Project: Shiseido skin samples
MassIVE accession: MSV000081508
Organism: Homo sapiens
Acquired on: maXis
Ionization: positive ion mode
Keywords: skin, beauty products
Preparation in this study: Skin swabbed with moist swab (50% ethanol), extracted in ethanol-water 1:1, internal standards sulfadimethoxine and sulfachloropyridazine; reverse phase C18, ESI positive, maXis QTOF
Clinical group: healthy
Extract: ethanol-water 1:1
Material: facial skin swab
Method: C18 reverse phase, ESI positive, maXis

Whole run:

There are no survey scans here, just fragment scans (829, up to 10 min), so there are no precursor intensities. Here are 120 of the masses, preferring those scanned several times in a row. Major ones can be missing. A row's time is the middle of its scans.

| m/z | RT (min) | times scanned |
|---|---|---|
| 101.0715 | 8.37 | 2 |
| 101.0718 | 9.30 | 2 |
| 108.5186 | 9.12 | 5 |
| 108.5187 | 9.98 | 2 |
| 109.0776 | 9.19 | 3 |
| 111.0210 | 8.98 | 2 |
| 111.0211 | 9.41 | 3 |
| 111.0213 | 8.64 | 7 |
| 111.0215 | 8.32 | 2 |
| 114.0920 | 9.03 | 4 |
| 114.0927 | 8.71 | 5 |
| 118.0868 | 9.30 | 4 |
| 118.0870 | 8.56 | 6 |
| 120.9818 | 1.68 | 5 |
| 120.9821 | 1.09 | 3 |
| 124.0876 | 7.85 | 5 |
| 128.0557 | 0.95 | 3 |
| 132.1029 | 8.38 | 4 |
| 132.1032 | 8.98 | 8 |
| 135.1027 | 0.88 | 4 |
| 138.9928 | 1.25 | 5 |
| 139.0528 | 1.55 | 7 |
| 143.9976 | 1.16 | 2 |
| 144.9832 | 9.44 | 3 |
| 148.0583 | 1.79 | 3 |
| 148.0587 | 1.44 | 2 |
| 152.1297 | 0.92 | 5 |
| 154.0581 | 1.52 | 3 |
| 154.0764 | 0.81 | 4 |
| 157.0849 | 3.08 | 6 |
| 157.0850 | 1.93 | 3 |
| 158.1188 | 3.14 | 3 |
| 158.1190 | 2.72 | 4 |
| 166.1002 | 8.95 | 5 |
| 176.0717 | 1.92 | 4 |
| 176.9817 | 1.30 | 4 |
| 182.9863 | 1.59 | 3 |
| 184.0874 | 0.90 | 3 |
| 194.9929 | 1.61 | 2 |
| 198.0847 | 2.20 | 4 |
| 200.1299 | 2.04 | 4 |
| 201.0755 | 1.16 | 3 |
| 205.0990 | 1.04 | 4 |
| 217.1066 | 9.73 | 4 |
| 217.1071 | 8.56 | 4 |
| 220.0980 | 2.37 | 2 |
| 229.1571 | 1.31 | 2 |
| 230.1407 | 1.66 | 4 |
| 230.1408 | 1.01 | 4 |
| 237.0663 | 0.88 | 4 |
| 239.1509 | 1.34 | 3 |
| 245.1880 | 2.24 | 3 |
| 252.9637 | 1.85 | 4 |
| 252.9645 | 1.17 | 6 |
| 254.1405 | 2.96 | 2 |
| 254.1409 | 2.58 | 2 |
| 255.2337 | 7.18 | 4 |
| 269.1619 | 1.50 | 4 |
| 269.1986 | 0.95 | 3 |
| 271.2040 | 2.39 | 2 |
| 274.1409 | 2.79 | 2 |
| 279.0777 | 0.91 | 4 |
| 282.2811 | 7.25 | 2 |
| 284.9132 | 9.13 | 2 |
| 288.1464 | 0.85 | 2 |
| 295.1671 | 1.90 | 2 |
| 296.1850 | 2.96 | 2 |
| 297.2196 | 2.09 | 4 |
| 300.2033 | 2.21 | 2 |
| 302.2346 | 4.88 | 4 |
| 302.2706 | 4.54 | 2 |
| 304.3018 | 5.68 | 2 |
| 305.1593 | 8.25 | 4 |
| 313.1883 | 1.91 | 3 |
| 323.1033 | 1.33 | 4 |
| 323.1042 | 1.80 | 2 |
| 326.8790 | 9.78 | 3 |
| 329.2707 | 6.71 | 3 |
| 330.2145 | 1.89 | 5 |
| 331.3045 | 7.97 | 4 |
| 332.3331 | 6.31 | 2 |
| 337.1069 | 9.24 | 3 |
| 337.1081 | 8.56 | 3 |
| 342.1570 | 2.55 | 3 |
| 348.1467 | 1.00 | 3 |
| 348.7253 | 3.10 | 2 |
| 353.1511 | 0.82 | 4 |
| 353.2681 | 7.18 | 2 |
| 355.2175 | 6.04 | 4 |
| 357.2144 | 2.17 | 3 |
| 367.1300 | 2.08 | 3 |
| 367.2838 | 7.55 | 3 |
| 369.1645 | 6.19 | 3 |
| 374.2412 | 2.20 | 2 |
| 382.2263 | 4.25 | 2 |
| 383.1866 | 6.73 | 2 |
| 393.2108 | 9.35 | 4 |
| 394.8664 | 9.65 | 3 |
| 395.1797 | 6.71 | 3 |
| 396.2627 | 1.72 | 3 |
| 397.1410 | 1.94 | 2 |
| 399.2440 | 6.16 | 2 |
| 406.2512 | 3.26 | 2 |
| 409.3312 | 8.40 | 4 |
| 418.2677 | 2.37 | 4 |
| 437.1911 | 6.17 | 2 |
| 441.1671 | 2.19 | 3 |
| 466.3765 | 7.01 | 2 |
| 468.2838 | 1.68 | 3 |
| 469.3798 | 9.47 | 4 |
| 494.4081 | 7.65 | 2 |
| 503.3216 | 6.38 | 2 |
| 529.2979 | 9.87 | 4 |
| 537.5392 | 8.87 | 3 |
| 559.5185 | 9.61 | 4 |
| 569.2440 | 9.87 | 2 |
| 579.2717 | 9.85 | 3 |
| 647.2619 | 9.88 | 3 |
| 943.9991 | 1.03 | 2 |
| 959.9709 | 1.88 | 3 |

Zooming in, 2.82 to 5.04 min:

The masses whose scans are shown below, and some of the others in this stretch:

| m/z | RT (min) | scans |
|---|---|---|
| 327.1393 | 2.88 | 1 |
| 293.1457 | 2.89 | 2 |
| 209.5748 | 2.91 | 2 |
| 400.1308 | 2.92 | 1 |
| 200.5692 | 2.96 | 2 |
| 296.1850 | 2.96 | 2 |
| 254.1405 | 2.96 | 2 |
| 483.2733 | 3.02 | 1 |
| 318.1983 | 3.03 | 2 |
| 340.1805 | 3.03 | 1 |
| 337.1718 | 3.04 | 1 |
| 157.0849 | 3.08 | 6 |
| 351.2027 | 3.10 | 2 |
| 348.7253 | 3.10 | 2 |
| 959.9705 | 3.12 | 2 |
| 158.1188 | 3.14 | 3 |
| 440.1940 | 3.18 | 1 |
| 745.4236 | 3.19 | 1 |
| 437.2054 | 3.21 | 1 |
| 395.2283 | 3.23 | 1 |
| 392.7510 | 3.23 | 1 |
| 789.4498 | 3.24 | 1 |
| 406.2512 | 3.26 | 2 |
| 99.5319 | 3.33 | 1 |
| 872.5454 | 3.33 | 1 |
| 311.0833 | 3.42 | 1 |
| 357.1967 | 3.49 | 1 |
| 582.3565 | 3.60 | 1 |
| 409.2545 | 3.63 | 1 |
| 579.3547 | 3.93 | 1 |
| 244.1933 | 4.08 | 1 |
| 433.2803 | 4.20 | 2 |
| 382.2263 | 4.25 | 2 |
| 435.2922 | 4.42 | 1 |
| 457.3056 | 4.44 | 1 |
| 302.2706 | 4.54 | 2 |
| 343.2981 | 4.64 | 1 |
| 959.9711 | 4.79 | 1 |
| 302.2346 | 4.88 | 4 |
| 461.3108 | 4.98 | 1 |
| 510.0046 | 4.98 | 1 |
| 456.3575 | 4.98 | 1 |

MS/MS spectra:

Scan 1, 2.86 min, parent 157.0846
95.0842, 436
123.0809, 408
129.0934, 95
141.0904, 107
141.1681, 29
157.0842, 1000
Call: Ion formula probably C8H13O3+. A better scan would help confirm this.

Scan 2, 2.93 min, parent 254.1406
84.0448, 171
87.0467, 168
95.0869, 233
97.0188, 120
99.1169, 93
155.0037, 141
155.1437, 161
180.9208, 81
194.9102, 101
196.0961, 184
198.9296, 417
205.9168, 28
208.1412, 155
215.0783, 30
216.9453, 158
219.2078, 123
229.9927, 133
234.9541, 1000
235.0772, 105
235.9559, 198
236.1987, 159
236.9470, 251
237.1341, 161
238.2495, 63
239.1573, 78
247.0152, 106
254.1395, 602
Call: Low-mass fragments fit 99.1169 C7H15+, 95.0869 C7H11+. No confident formula. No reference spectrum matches.

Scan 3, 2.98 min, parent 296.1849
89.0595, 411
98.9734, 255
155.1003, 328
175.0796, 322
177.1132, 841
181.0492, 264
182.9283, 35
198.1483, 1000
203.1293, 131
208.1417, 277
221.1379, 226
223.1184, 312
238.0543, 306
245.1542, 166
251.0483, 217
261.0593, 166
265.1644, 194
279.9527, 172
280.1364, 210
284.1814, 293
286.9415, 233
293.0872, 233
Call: Ion formula probably C16H26NO4+. A better scan would help confirm this.

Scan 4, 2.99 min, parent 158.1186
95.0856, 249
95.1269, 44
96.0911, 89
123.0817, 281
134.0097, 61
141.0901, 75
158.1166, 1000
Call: The ion is C8H16NO2+. A better scan would help confirm this. (p = 0.96).
Assigned peaks:
- 158.1166 = precursor
- 141.0901 = C8H13O2+ (NH3 lost)
- 123.0817 = C8H11O+ (H2O + NH3 lost)
- 95.0856 = C7H11+ (CH5NO2 lost)
Possible structures for C8H15NO2 [M+H]+ (probability):
- tranexamic acid, NCC1CCC(C(=O)O)CC1, p=0.18
- none of these, p=0.82

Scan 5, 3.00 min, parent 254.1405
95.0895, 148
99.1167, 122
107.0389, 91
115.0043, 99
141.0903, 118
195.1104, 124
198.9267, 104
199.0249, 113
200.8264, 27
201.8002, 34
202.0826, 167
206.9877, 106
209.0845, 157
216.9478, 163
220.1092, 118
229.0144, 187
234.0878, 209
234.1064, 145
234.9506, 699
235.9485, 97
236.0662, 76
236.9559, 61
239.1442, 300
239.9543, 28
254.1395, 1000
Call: Neutral losses: C2H7N to 209.0845. Low-mass fragments fit 99.1167 C7H15+. No confident formula. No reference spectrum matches.

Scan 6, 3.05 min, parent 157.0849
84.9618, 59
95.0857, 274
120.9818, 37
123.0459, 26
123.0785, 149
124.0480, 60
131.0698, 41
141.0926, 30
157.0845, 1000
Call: Ion formula probably C8H13O3+. A better scan would help confirm this.

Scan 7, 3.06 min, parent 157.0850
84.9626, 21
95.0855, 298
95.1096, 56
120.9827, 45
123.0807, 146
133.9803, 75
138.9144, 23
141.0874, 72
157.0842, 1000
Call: Ion formula probably C8H13O3+. A better scan would help confirm this.

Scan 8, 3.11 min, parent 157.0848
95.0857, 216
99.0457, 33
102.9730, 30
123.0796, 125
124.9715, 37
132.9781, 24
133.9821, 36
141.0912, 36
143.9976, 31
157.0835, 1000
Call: Candidate ion formulas, none certain: C8H13O3+ 0.33. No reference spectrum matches.

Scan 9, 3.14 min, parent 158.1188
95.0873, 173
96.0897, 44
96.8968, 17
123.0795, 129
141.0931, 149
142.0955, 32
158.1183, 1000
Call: Neutral losses: NH3 to 141.0931. Low-mass fragments fit 95.0873 C7H11+. No confident formula. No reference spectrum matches.

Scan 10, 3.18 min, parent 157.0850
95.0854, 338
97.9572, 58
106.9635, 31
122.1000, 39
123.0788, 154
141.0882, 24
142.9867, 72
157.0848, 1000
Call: Likely inorganic or metal-containing ion. A better scan would help confirm this. (p = 0.68)

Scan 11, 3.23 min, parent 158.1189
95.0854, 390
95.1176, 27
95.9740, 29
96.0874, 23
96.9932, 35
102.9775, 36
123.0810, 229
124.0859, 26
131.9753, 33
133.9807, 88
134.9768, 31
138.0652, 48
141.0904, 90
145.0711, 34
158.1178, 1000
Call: Neutral losses: H2O + NH3 to 123.0810. Candidate ion formulas, none certain: C8H16NO2+ 0.36. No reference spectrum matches.

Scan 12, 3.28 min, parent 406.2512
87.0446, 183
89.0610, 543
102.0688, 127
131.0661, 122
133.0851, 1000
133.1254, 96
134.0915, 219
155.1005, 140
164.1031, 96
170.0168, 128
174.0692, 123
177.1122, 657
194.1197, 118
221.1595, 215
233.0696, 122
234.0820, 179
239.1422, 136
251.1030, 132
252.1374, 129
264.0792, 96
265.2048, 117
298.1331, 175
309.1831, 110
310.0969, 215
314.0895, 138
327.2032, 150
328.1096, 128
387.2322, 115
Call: Low-mass fragments fit 89.0610 C4H9O2+, 87.0446 C4H7O2+. No confident formula. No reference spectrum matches.

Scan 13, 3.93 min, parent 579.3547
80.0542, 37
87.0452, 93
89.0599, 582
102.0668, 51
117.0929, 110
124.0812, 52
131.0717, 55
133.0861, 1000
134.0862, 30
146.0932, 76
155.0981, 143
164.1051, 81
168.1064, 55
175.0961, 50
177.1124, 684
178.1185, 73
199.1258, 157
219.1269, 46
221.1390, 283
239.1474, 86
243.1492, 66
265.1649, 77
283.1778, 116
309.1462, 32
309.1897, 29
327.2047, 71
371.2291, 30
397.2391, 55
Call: Low-mass fragments fit 117.0929 C6H13O2+, 89.0599 C4H9O2+, 87.0452 C4H7O2+. No confident formula. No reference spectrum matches.

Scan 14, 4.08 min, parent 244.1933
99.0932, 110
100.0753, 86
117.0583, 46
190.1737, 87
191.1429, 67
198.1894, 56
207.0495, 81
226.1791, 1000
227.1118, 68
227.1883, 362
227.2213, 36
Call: C13H26NO3+; most likely C13H25NO3 as [M+H]+. No structure assigned. (p = 0.94).
Assigned peaks:
- 226.1791 = C13H24NO2+ (H2O lost)
- 191.1429 = C13H19O+ (2 H2O + NH3 lost)
- 100.0753 = C5H10NO+

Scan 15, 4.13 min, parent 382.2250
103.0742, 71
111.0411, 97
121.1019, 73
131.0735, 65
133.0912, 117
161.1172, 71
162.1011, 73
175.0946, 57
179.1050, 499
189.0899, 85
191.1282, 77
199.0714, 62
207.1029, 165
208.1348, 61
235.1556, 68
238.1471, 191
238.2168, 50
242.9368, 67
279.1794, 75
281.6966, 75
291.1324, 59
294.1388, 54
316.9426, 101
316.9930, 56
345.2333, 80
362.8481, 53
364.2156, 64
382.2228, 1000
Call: Ion formula probably C20H32NO6+. A better scan would help confirm this. (p = 0.81).
Assigned peaks:
- 382.2228 = precursor
- 364.2156 = C20H30NO5+ (H2O lost)
- 279.1794 = C13H27O6+
- 238.2168 = C15H28NO+
- 235.1556 = C11H23O5+
- 208.1348 = C12H18NO2+
- 207.1029 = C12H15O3+
- 191.1282 = C9H19O4+
- 189.0899 = C12H13O2+
- 179.1050 = C11H15O2+
- 175.0946 = C8H15O4+
- 161.1172 = C8H17O3+
- 121.1019 = C9H13+
- 103.0742 = C5H11O2+

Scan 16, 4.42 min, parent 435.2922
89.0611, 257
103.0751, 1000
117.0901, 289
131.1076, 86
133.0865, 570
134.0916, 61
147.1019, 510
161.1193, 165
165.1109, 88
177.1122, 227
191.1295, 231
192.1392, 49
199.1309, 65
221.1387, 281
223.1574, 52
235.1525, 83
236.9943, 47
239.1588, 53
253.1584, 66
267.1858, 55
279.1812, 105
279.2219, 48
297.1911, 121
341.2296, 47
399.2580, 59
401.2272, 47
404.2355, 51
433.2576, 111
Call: Low-mass fragments fit 89.0611 C4H9O2+. Candidate ion formulas, none certain: C22H43O8+ 0.13. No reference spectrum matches.

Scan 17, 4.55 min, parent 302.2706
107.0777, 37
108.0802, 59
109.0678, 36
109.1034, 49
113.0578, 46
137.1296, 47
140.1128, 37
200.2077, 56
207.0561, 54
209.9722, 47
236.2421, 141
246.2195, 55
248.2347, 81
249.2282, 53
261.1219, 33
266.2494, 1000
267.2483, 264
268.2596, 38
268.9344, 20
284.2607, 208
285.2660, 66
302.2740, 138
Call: C17H36NO3+; most likely C17H35NO3 as [M+H]+. No structure assigned. A better scan would help confirm this. (p = 0.73).
Assigned peaks:
- 284.2607 = C17H34NO2+ (H2O lost)
- 266.2494 = C17H32NO+ (2 H2O lost)
- 248.2347 = C17H30N+ (3 H2O lost)
- 108.0802 = C7H10N+

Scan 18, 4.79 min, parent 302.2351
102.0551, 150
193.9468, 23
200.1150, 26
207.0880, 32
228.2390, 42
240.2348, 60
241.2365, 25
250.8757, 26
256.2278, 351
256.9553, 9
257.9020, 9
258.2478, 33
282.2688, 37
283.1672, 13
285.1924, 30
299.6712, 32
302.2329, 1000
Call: Tentatively 2-[carboxymethyl(dodecyl)amino]acetic acid, CCCCCCCCCCCCN(CC(=O)O)CC(=O)O or a related isomer (C16H31NO4, [M+H]+). (p = 0.54). Class: Carboxylic acids and derivatives. A better scan would help confirm this.
Assigned peaks:
- 302.2329 = precursor
- 256.2278 = C15H30NO2+ (CH2O2 lost)
- 240.2348 = C15H30NO+ (CH2O3 lost)
- 102.0551 = C4H8NO2+

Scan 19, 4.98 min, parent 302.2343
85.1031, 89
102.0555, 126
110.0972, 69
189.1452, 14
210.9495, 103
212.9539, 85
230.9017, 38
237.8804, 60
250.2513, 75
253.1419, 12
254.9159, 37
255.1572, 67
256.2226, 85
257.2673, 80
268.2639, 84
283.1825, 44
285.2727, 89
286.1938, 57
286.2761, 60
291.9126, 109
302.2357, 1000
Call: Ion formula probably C16H32NO4+. A better scan would help confirm this.

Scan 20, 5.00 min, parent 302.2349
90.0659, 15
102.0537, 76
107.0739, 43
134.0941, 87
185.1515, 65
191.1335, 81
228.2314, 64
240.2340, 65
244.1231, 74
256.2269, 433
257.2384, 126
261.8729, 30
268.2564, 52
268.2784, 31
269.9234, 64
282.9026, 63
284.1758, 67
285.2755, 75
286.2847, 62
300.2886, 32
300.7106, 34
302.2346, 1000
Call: The ion is C16H32NO4+. A better scan would help confirm this.

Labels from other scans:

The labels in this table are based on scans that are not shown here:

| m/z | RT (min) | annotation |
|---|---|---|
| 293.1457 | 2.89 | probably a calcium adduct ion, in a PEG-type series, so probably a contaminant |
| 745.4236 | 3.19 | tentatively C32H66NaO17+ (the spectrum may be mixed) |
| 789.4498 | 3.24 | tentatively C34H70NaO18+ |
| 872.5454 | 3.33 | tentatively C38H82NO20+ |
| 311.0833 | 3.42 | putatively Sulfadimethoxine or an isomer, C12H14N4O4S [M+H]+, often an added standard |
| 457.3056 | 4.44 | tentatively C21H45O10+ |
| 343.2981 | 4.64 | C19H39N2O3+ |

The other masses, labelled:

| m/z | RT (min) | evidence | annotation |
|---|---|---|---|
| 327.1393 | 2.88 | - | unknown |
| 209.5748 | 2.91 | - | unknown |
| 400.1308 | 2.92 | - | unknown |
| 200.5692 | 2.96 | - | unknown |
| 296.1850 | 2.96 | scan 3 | tentatively C16H26NO4+ |
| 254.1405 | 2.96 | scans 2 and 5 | unknown |
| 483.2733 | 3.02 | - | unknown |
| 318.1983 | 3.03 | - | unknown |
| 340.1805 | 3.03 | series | likely an ethoxylated polymer, in a series with steps of C2H4O |
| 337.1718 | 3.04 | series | likely an ethoxylated polymer, in a series with steps of C2H4O |
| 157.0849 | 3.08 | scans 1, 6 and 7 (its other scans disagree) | tentatively C8H13O3+ |
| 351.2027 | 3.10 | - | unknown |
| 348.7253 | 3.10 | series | likely an ethoxylated polymer, in a series with steps of C2H4O |
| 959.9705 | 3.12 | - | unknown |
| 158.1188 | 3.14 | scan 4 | probably C8H16NO2+ |
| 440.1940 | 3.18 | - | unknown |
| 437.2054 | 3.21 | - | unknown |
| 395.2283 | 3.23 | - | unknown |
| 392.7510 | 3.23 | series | likely an ethoxylated polymer, in a series with steps of C2H4O |
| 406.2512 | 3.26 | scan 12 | unknown |
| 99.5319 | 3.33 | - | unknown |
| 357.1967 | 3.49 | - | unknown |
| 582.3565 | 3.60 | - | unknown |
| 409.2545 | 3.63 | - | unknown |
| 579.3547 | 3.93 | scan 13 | unknown |
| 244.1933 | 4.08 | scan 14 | probably C13H25NO3 [M+H]+ |
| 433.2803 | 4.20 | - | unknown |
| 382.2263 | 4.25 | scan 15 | tentatively C20H32NO6+ |
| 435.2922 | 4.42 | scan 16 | unknown |
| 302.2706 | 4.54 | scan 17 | probably C17H35NO3 [M+H]+ |
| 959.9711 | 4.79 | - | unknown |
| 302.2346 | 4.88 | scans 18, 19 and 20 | tentatively 2-[carboxymethyl(dodecyl)amino]acetic acid or an isomer, C16H31NO4 [M+H]+ |
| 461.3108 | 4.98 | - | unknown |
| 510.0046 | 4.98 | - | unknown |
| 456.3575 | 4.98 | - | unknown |